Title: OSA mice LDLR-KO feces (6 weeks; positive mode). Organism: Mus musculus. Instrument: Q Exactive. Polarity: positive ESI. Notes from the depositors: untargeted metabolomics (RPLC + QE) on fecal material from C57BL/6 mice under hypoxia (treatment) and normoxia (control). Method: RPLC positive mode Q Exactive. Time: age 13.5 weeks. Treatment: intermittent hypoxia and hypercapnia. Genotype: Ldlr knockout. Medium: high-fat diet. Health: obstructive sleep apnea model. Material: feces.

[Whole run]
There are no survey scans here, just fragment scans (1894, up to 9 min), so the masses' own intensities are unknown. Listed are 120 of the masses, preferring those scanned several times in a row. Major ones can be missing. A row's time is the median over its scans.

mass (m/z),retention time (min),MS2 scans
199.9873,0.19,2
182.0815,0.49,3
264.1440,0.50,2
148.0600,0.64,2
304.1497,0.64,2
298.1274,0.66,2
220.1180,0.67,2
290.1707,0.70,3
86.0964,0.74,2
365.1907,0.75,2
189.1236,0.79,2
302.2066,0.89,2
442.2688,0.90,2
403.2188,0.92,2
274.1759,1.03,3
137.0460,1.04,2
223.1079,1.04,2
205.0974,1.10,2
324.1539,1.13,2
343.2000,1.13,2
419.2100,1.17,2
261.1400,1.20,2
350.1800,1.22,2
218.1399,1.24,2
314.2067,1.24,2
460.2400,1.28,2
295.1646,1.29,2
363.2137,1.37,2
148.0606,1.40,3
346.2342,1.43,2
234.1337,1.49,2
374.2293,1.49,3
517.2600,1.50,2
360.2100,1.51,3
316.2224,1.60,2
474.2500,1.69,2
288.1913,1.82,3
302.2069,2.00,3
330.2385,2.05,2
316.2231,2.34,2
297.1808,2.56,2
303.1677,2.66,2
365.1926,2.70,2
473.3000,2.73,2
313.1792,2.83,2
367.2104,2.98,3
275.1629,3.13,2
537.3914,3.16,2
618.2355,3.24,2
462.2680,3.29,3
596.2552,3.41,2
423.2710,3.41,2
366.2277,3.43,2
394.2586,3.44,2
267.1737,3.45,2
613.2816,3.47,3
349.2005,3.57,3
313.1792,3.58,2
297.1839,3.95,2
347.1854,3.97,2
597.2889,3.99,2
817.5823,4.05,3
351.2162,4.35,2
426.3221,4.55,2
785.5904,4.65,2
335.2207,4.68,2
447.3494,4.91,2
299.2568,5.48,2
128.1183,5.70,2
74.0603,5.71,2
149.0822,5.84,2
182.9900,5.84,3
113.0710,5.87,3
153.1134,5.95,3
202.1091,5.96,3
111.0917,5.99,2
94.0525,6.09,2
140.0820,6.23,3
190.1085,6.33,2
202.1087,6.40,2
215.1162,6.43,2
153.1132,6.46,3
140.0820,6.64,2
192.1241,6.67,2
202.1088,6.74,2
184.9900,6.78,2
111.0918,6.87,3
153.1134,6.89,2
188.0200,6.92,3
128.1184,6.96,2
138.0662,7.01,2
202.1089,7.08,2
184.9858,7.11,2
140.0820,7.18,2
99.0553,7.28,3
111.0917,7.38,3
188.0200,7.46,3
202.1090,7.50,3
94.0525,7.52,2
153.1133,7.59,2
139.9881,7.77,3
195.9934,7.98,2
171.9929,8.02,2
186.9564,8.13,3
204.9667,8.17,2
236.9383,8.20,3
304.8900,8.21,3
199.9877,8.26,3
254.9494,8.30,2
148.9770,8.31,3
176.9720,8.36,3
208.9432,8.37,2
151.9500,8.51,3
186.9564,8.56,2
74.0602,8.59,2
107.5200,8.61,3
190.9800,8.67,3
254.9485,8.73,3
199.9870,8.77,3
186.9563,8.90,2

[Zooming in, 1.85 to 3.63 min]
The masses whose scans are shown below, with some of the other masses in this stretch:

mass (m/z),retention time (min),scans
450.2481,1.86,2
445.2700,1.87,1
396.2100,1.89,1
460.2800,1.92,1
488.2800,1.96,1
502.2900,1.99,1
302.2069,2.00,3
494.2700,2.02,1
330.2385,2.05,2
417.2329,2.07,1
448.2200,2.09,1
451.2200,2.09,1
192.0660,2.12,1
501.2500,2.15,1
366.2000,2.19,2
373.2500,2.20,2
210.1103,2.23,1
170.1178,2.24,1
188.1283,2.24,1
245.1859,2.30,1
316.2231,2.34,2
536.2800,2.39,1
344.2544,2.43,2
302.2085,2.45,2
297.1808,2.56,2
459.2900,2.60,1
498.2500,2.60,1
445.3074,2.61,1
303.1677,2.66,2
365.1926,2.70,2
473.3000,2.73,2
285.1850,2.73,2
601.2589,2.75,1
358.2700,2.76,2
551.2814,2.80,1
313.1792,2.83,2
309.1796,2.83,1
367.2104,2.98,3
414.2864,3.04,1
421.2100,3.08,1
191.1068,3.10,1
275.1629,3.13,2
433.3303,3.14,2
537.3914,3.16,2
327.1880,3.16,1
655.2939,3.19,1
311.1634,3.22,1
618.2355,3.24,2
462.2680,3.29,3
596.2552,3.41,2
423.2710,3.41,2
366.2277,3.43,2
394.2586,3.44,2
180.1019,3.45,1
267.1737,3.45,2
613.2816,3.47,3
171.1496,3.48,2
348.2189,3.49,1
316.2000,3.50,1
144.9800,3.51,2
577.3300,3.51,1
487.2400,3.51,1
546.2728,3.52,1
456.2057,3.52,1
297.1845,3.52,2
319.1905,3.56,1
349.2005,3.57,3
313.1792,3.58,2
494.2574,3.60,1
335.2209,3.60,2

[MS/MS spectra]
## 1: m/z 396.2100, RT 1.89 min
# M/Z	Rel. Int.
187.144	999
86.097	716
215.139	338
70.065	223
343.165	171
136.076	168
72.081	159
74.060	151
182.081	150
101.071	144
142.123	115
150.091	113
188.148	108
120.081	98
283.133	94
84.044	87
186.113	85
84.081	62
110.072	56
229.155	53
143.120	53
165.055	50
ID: C19H30N3O6+; most likely C19H29N3O6 as [M+H]+. No structure assigned. Estimated probability 0.98. Class: Polypeptides.
Fragment ions:
m/z 70.065 C4H8N+
m/z 72.081 C4H10N+
m/z 74.060 C3H8NO+
m/z 84.044 C4H6NO+
m/z 84.081 C5H10N+
m/z 86.097 C5H12N+
m/z 101.071 C4H9N2O+
m/z 110.072 C5H8N3+
m/z 120.081 C8H10N+
m/z 136.076 C8H10NO+
m/z 142.123 C8H16NO+
m/z 150.091 C9H12NO+
m/z 165.055 C9H9O3+
m/z 182.081 C9H12NO3+
m/z 186.113 C9H16NO3+
m/z 187.144 C9H19N2O2+
m/z 215.139 C10H19N2O3+
m/z 229.155 C11H21N2O3+
m/z 283.133 C18H19O3+
m/z 343.165 C19H23N2O4+
Ranked candidates for C19H29N3O6 [M+H]+:
Thr-Leu-Tyr, CC(C)CC(NC(=O)C(N)C(C)O)C(=O)NC(Cc1ccc(O)cc1)C(=O)O, p=0.27
Thr-Ile-Tyr, CCC(C)C(NC(=O)C(N)C(C)O)C(=O)NC(Cc1ccc(O)cc1)C(=O)O, p=0.11
none of these, p=0.62

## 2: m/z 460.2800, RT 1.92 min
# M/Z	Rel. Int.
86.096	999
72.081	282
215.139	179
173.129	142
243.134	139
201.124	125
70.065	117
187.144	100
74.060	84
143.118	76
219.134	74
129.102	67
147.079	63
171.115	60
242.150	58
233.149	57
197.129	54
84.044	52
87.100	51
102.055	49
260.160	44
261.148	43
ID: C20H38N5O7+; most likely C20H37N5O7 as [M+H]+. No structure assigned. Estimated probability 0.96.
Fragment ions:
m/z 70.065 C4H8N+
m/z 72.081 C4H10N+
m/z 74.060 C3H8NO+
m/z 84.044 C4H6NO+
m/z 86.096 C5H12N+
m/z 102.055 C4H8NO2+
m/z 129.102 C6H13N2O+
m/z 143.118 C7H15N2O+
m/z 173.129 C8H17N2O2+
m/z 187.144 C9H19N2O2+
m/z 197.129 C10H17N2O2+
m/z 201.124 C9H17N2O3+
m/z 215.139 C10H19N2O3+
m/z 219.134 C9H19N2O4+
m/z 233.149 C10H21N2O4+
m/z 242.150 C11H20N3O3+
m/z 243.134 C11H19N2O4+
m/z 260.160 C11H22N3O4+

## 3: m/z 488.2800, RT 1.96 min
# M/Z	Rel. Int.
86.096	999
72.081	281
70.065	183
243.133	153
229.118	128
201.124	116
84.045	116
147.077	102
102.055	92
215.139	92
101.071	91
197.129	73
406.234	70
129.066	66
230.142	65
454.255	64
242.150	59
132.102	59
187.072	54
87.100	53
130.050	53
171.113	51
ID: Fragments with one fitting formula: 130.050 C5H8NO3+, 102.055 C4H8NO2+, 101.071 C4H9N2O+, 86.096 C5H12N+, 84.045 C4H6NO+, 72.081 C4H10N+, 70.065 C4H8N+. Possible markers: 86.096 (leucine or isoleucine immonium), 70.065 (proline immonium).

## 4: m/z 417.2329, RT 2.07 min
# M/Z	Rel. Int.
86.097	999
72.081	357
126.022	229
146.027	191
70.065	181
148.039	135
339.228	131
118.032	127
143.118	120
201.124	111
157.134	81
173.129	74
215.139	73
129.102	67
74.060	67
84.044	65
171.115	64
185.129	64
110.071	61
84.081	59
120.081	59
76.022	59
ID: C18H33N4O7+; most likely C18H32N4O7 as [M+H]+. No structure assigned. Estimated probability 0.92.
Fragment ions:
m/z 70.065 C4H8N+
m/z 72.081 C4H10N+
m/z 74.060 C3H8NO+
m/z 84.044 C4H6NO+
m/z 84.081 C5H10N+
m/z 86.097 C5H12N+
m/z 110.071 C5H8N3+
m/z 120.081 C8H10N+
m/z 129.102 C6H13N2O+
m/z 143.118 C7H15N2O+
m/z 148.039 C8H6NO2+
m/z 157.134 C8H17N2O+
m/z 173.129 C8H17N2O2+
m/z 185.129 C9H17N2O2+
m/z 201.124 C9H17N2O3+
m/z 215.139 C10H19N2O3+

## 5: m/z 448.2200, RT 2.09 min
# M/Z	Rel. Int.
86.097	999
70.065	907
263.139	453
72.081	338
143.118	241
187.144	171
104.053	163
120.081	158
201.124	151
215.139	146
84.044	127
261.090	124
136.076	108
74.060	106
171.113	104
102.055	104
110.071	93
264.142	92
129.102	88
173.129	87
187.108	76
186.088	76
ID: Tentative composition C21H30N5O6+. Estimated probability 0.56.
Fragment ions:
m/z 70.065 C4H8N+
m/z 72.081 C4H10N+
m/z 74.060 C3H8NO+
m/z 84.044 C4H6NO+
m/z 86.097 C5H12N+
m/z 102.055 C4H8NO2+
m/z 110.071 C5H8N3+
m/z 120.081 C8H10N+
m/z 129.102 C6H13N2O+
m/z 136.076 C8H10NO+
m/z 143.118 C7H15N2O+
m/z 171.113 C8H15N2O2+
m/z 173.129 C8H17N2O2+
m/z 186.088 C7H12N3O3+
m/z 187.108 C8H15N2O3+
m/z 187.144 C9H19N2O2+
m/z 201.124 C9H17N2O3+
m/z 215.139 C10H19N2O3+
m/z 261.090 C18H13O2+
m/z 263.139 C14H19N2O3+

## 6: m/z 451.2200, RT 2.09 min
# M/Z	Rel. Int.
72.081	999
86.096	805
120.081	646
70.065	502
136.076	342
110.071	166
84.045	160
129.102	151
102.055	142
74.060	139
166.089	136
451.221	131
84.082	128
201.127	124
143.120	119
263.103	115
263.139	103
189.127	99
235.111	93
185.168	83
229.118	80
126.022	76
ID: Tentative composition C21H31N4O7+. Estimated probability 0.69.
Fragment ions:
m/z 70.065 C4H8N+
m/z 72.081 C4H10N+
m/z 74.060 C3H8NO+
m/z 84.045 C4H6NO+
m/z 84.082 C5H10N+
m/z 86.096 C5H12N+
m/z 102.055 C4H8NO2+
m/z 110.071 C5H8N3+
m/z 120.081 C8H10N+
m/z 129.102 C6H13N2O+
m/z 136.076 C8H10NO+
m/z 189.127 C13H17O+
m/z 201.127 C14H17O+
m/z 229.118 C10H17N2O4+
m/z 235.111 C17H15O+
m/z 263.103 C13H15N2O4+
m/z 263.139 C14H19N2O3+
m/z 451.221 C21H31N4O7+ precursor

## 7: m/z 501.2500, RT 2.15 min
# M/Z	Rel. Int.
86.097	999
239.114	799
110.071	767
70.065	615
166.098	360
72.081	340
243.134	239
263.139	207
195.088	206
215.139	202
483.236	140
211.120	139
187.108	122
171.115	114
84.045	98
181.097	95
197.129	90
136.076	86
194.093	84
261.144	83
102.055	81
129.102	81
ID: C24H33N6O6+; most likely C24H32N6O6 as [M+H]+. No structure assigned. Estimated probability 0.97. Class: Polypeptides.
Fragment ions:
m/z 70.065 C4H8N+
m/z 72.081 C4H10N+
m/z 84.045 C4H6NO+
m/z 86.097 C5H12N+
m/z 102.055 C4H8NO2+
m/z 110.071 C5H8N3+
m/z 129.102 C6H13N2O+
m/z 136.076 C8H10NO+
m/z 166.098 C8H12N3O+
m/z 181.097 C9H13N2O2+
m/z 187.108 C8H15N2O3+
m/z 194.093 C9H12N3O2+
m/z 195.088 C8H11N4O2+
m/z 197.129 C10H17N2O2+
m/z 211.120 C9H15N4O2+
m/z 215.139 C10H19N2O3+
m/z 239.114 C10H15N4O3+
m/z 261.144 C11H21N2O5+
m/z 263.139 C14H19N2O3+
m/z 483.236 C24H31N6O5+
Ranked candidates for C24H32N6O6 [M+H]+:
CC(O)C(NC(=O)C(N)Cc1cnc[nH]1)C(=O)N1CCCC1C(=O)NC(Cc1ccccc1)C(=O)O (in silico), p=0.06
CC(O)C(N)C(=O)NC(Cc1cnc[nH]1)C(=O)N1CCCC1C(=O)NC(Cc1ccccc1)C(=O)O (in silico), p=0.05
none of these, p=0.89

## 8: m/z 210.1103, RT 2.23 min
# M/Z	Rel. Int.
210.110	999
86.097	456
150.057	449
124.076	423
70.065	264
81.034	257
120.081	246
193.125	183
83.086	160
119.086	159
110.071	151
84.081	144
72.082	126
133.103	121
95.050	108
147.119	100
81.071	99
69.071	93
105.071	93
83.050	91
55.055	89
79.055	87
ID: C9H17NNaO3+; most likely C9H17NO3 as [M+Na]+. No structure assigned. This ion alone may not settle the call. Estimated probability 0.85.
Fragment ions:
m/z 55.055 C4H7+
m/z 69.071 C5H9+
m/z 70.065 C4H8N+
m/z 72.082 C4H10N+
m/z 79.055 C6H7+
m/z 81.034 C5H5O+
m/z 81.071 C6H9+
m/z 83.050 C5H7O+
m/z 83.086 C6H11+
m/z 84.081 C5H10N+
m/z 86.097 C5H12N+
m/z 95.050 C6H7O+
m/z 105.071 C8H9+
m/z 119.086 C9H11+
m/z 120.081 C8H10N+
m/z 124.076 C7H10NO+
m/z 210.110 C9H17NNaO3+ precursor

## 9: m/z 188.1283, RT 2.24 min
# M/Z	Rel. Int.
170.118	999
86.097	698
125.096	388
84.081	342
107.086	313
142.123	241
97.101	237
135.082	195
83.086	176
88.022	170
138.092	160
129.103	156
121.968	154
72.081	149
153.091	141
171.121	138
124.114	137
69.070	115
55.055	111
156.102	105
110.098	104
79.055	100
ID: Comes out with scan 8, and together they fit one molecule, C9H17NO3, as [M+Na]+ there and [M+H]+ here. The ion is then C9H18NO3+.
Fragment ions:
m/z 55.055 C4H7+
m/z 69.070 C5H9+
m/z 72.081 C4H10N+
m/z 79.055 C6H7+
m/z 83.086 C6H11+
m/z 84.081 C5H10N+
m/z 86.097 C5H12N+
m/z 97.101 C7H13+
m/z 107.086 C8H11+
m/z 125.096 C8H13O+
m/z 138.092 C8H12NO+
m/z 142.123 C8H16NO+
m/z 153.091 C9H13O2+
m/z 156.102 C8H14NO2+
m/z 170.118 C9H16NO2+
Ranked candidates for C9H17NO3 [M+H]+:
9-amino-9-oxononanoic acid, NC(=O)CCCCCCCC(=O)O, p=0.24
8-amino-7-oxononanoic acid, CC(N)C(=O)CCCCCC(=O)O, p=0.15
none of these, p=0.61

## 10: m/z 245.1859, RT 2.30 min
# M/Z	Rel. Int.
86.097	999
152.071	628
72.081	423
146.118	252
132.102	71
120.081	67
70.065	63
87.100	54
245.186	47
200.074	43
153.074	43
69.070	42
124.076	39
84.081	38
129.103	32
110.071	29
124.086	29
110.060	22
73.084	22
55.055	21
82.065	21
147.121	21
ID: C12H25N2O3+; most likely C12H24N2O3 as [M+H]+. No structure assigned. Estimated probability 0.94. Class: Carboxylic acids and derivatives.
Fragment ions:
m/z 69.070 C5H9+
m/z 70.065 C4H8N+
m/z 72.081 C4H10N+
m/z 86.097 C5H12N+
m/z 120.081 C8H10N+
m/z 132.102 C6H14NO2+
m/z 146.118 C7H16NO2+
m/z 245.186 C12H25N2O3+ precursor

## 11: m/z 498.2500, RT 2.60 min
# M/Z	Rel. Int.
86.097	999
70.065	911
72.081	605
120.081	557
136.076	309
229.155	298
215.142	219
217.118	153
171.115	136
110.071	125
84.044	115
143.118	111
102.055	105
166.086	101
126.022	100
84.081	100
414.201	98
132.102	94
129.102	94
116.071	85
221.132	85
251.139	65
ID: Fragments with one fitting formula: 120.081 C8H10N+, 116.071 C5H10NO2+, 102.055 C4H8NO2+, 86.097 C5H12N+, 84.081 C5H10N+, 84.044 C4H6NO+, 72.081 C4H10N+, 70.065 C4H8N+. Possible markers: 120.081 (phenylalanine immonium), 86.097 (leucine or isoleucine immonium), 70.065 (proline immonium).

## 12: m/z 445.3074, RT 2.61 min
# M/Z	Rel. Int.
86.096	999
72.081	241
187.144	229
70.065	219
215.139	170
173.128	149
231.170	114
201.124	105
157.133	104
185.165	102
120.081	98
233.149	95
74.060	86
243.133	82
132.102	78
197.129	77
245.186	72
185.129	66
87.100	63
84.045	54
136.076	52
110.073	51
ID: Tentative formulas, best first: C26H41N2O4+, score 0.13. Fragments with one fitting formula: 120.081 C8H10N+, 86.096 C5H12N+, 84.045 C4H6NO+, 74.060 C3H8NO+, 72.081 C4H10N+, 70.065 C4H8N+. Possible markers: 86.096 (leucine or isoleucine immonium), 70.065 (proline immonium).

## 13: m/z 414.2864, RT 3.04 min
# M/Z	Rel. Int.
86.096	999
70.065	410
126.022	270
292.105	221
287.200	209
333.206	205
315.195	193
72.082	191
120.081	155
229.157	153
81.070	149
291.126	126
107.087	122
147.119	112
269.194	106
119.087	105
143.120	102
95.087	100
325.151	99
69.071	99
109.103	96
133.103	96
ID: Fragments with one fitting formula: 120.081 C8H10N+, 95.087 C7H11+, 86.096 C5H12N+, 81.070 C6H9+, 72.082 C4H10N+, 70.065 C4H8N+, 69.071 C5H9+. Possible markers: 120.081 (phenylalanine immonium), 86.096 (leucine or isoleucine immonium), 70.065 (proline immonium).

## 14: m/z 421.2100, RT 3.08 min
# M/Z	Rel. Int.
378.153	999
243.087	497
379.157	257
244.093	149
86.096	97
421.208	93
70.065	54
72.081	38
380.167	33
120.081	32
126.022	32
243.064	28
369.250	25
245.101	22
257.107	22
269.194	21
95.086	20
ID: Fragments with one fitting formula: 86.096 C5H12N+, 70.065 C4H8N+.

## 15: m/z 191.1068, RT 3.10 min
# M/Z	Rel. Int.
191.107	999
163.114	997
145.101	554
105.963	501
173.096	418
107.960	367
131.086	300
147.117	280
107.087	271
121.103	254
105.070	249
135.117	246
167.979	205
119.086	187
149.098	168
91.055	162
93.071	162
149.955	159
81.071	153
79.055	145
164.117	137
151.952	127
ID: Composition C12H15O2+; not identified further.

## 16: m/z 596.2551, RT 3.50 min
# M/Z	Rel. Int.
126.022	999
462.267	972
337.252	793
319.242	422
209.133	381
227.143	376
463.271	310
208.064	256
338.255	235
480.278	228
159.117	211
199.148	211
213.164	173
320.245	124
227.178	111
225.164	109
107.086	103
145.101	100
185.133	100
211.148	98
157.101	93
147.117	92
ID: [M+H]+ of C26H45NO10S2; a weak lead is 3-Sulfocholyltaurine, CC(CCC(=O)NCCS(=O)(=O)O)C1CCC2C3C(O)CC4CC(OS(=O)(=O)O)CCC4(C)C3CC(O)C12C or something close to it. Estimated probability 0.52. Class: Steroids and steroid derivatives.
Fragment ions:
m/z 107.086 C8H11+
m/z 126.022 C2H8NO3S+
m/z 145.101 C11H13+
m/z 147.117 C11H15+
m/z 157.101 C12H13+
m/z 159.117 C12H15+
m/z 185.133 C14H17+
m/z 199.148 C15H19+
m/z 208.064 C7H14NO4S+
m/z 209.133 C16H17+
m/z 211.148 C16H19+
m/z 213.164 C16H21+
m/z 225.164 C17H21+
m/z 227.143 C16H19O+
m/z 319.242 C24H31+
m/z 337.252 C24H33O+
m/z 462.267 C22H40NO9+
m/z 480.278 C22H42NO10+
Ranked candidates for C26H45NO10S2 [M+H]+:
3-Sulfocholyltaurine, CC(CCC(=O)NCCS(=O)(=O)O)C1CCC2C3C(O)CC4CC(OS(=O)(=O)O)CCC4(C)C3CC(O)C12C, p=0.17
CC(CCC(=O)NCCS(=O)(=O)O)C1CCC2C3C(OS(=O)(=O)O)CC4CC(O)CCC4(C)C3CC(O)C12C, p=0.09
CC(CCC(=O)NCCS(=O)(=O)O)C1CCC2C3C(OS(=O)(=O)O)C(O)C4CC(O)CCC4(C)C3CCC12C, p=0.05
none of these, p=0.69

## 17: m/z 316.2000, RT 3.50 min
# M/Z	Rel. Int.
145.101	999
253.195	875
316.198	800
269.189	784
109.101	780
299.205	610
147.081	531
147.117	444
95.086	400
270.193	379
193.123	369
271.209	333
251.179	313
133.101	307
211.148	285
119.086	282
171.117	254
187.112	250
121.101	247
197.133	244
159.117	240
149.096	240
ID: Fragments with one fitting formula: 171.117 C13H15+, 159.117 C12H15+, 147.117 C11H15+, 145.101 C11H13+, 133.101 C10H13+, 121.101 C9H13+, 119.086 C9H11+, 109.101 C8H13+, 95.086 C7H11+.

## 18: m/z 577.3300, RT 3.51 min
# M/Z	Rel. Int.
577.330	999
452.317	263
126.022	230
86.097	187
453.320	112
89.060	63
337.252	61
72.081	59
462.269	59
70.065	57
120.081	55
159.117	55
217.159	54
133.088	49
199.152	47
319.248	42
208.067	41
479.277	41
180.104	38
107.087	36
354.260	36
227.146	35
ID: Tentative composition C31H49N2O6S+. Estimated probability 0.76. Class: Steroids and steroid derivatives.
Fragment ions:
m/z 70.065 C4H8N+
m/z 72.081 C4H10N+
m/z 86.097 C5H12N+
m/z 120.081 C8H10N+
m/z 126.022 C2H8NO3S+
m/z 159.117 C12H15+
m/z 180.104 C7H18NO2S+
m/z 199.152 C12H23S+
m/z 208.067 C10H12N2OS+•
m/z 217.159 C15H21O+
m/z 227.146 C13H23OS+
m/z 319.248 C17H35O5+
m/z 462.269 C26H40NO4S+
m/z 479.277 C30H39O5+
m/z 577.330 C31H49N2O6S+ precursor

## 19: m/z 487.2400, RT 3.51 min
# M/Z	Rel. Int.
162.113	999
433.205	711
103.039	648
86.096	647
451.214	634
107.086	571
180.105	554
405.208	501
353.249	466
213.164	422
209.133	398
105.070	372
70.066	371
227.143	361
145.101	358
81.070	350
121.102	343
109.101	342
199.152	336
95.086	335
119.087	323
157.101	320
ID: Fragments with one fitting formula: 157.101 C12H13+, 145.101 C11H13+, 121.102 C9H13+, 109.101 C8H13+, 107.086 C8H11+, 105.070 C8H9+, 103.039 C4H7O3+, 95.086 C7H11+, 86.096 C5H12N+, 81.070 C6H9+, 70.066 C4H8N+. Possible markers: 86.096 (leucine or isoleucine immonium), 70.066 (proline immonium).

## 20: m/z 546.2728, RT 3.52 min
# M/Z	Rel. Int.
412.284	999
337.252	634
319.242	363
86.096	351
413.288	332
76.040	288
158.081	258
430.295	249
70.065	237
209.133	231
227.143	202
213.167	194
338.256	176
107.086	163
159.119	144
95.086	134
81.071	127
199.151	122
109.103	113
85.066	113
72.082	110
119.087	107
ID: [M+H]+ of C26H43NO9S; a weak lead is CC(CCC(=O)NCC(=O)O)C1CCC2C3C(O)CC4CC(OS(=O)(=O)O)CCC4(C)C3CC(O)C12C or something close to it. Estimated probability 0.52. Class: Steroids and steroid derivatives.
Fragment ions:
m/z 70.065 C4H8N+
m/z 72.082 C4H10N+
m/z 76.040 C2H6NO2+
m/z 81.071 C6H9+
m/z 85.066 C5H9O+
m/z 86.096 C5H12N+
m/z 95.086 C7H11+
m/z 107.086 C8H11+
m/z 158.081 C7H12NO3+
m/z 199.151 C12H23S+
m/z 209.133 C16H17+
m/z 213.167 C13H25S+
m/z 227.143 C16H19O+
m/z 319.242 C24H31+
m/z 337.252 C24H33O+
m/z 412.284 C23H40O6+•
Ranked candidates for C26H43NO9S [M+H]+:
CC(CCC(=O)NCC(=O)O)C1CCC2C3C(O)CC4CC(OS(=O)(=O)O)CCC4(C)C3CC(O)C12C, p=0.20
CC(CCC(=O)NCC(=O)O)C1CCC2C3C(OS(=O)(=O)O)CC4CC(O)CCC4(C)C3CC(O)C12C, p=0.06
none of these, p=0.74

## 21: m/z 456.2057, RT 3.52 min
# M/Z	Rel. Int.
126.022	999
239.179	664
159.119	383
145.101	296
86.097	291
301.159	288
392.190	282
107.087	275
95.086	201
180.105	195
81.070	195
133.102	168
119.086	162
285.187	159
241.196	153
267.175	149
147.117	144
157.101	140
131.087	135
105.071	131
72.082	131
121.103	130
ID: Mass differences fit CH2O2 + H2O to 392.190. Fragments with one fitting formula: 157.101 C12H13+, 147.117 C11H15+, 145.101 C11H13+, 133.102 C10H13+, 119.086 C9H11+, 95.086 C7H11+, 86.097 C5H12N+, 81.070 C6H9+, 72.082 C4H10N+. Possible markers: 86.097 (leucine or isoleucine immonium).

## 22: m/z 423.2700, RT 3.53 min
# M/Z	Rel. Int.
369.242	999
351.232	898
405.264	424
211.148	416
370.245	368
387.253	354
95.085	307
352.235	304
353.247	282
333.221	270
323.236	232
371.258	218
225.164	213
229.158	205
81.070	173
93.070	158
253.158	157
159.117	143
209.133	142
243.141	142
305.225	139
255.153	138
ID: Tentative composition C19H39N2O8+. This ion alone may not settle the call.

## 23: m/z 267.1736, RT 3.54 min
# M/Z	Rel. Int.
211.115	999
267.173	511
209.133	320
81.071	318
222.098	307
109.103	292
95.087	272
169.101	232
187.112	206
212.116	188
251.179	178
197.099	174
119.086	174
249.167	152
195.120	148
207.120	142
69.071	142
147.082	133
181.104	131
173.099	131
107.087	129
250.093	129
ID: Tentative composition C19H23O+. Some main peaks are unassigned, so the spectrum may be mixed.

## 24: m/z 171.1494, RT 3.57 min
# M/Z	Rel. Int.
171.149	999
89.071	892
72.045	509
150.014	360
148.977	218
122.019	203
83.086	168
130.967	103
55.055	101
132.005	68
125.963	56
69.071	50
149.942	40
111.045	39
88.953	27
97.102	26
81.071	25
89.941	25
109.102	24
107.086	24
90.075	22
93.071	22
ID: [M+H]+ of C9H18N2O; best candidate, uncertain: 3-Cyclohexyl-1,1-dimethylurea, CN(C)C(=O)NC1CCCCC1. Estimated probability 0.62.
Fragment ions:
m/z 55.055 C4H7+
m/z 69.071 C5H9+
m/z 72.045 C3H6NO+
m/z 83.086 C6H11+
m/z 89.071 C3H9N2O+
m/z 171.149 C9H19N2O+ precursor
Ranked candidates for C9H18N2O [M+H]+:
3-Cyclohexyl-1,1-dimethylurea, CN(C)C(=O)NC1CCCCC1, p=0.62
none of these, p=0.38

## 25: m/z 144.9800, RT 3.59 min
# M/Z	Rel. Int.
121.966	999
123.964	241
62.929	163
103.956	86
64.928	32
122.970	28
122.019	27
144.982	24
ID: Reads as inorganic or metal-containing ion. Estimated probability 0.80.

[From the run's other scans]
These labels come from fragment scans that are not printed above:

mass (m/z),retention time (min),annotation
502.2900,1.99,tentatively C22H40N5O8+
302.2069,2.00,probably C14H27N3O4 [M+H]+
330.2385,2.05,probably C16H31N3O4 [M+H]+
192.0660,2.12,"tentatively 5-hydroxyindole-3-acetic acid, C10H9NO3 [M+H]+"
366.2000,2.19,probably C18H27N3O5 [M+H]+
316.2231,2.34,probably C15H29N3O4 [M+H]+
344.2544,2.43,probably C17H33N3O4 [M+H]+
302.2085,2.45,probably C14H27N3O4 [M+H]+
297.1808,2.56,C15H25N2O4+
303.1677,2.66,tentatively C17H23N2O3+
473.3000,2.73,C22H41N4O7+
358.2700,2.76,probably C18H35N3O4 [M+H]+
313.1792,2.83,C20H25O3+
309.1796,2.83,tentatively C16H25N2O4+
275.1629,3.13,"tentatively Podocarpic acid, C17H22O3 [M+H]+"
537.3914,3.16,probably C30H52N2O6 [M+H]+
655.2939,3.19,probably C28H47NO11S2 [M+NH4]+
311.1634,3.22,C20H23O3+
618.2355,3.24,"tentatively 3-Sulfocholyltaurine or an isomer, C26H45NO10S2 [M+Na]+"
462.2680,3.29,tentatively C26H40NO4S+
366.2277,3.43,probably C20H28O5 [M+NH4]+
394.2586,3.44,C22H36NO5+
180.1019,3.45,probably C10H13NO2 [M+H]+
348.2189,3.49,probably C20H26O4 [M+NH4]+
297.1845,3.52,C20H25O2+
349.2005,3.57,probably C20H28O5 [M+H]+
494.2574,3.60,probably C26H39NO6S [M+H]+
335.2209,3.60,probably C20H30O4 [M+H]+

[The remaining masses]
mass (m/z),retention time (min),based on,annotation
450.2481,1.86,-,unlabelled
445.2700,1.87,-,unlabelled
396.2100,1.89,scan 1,probably C19H29N3O6 [M+H]+
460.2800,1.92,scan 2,probably C20H37N5O7 [M+H]+
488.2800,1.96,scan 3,unlabelled
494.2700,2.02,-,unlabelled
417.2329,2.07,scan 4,probably C18H32N4O7 [M+H]+
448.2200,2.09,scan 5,tentatively C21H30N5O6+
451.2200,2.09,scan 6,tentatively C21H31N4O7+
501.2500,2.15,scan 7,probably C24H32N6O6 [M+H]+
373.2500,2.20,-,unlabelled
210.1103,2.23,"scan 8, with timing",probably [M+Na]+ of the molecule that gives 188.1283 (C9H17NO3)
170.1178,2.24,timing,probably [M+H-H2O]+ of the molecule that gives 188.1283 (C9H17NO3)
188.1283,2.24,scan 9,probably C9H17NO3 [M+H]+
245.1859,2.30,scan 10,probably C12H24N2O3 [M+H]+
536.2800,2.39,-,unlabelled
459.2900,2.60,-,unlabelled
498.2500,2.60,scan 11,unlabelled
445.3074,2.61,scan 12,unlabelled
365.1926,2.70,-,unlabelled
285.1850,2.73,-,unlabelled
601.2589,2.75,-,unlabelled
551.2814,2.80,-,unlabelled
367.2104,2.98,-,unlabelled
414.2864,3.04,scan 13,unlabelled
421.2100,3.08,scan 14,unlabelled
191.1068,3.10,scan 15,probably C12H15O2+
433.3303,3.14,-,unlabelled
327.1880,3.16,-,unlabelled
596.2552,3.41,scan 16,"tentatively 3-Sulfocholyltaurine or an isomer, C26H45NO10S2 [M+H]+"
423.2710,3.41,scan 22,tentatively C19H39N2O8+
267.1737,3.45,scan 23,tentatively C19H23O+ (the spectrum may be mixed)
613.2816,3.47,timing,probably [M+NH4]+ of the molecule that gives 596.2552 (tentatively 3-Sulfocholyltaurine or an isomer)
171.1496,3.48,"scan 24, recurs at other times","tentatively 3-Cyclohexyl-1,1-dimethylurea, C9H18N2O [M+H]+ (perhaps background, or a peak's tail)"
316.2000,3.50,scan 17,unlabelled
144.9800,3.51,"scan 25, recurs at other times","probably an inorganic or metal-containing ion (perhaps background, or a peak's tail)"
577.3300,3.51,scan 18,tentatively C31H49N2O6S+
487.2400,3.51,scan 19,unlabelled
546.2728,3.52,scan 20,"tentatively CC(CCC(=O)NCC(=O)O)C1CCC2C3C(O)CC4CC(OS(=O)(=O)O)CCC4(C)C3CC(O)C12C or an isomer, C26H43NO9S [M+H]+"
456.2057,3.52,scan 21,unlabelled
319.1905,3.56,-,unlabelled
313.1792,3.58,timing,probably [M+H-2H2O]+ of the molecule that gives 349.2005 (C20H28O5)

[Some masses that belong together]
- At 2.24 min, 3 masses probably come from one molecule, C9H17NO3: 188.1283 [M+H]+, 210.1103 [M+Na]+ and 170.1178 [M+H-H2O]+.
- At 3.41 min, 2 masses probably come from one molecule, tentatively 3-Sulfocholyltaurine or an isomer (C26H45NO10S2): 596.2552 [M+H]+ and 613.2816 [M+NH4]+.
- At 3.57 min, 2 masses probably come from one molecule, C20H28O5: 349.2005 [M+H]+ and 313.1792 [M+H-2H2O]+.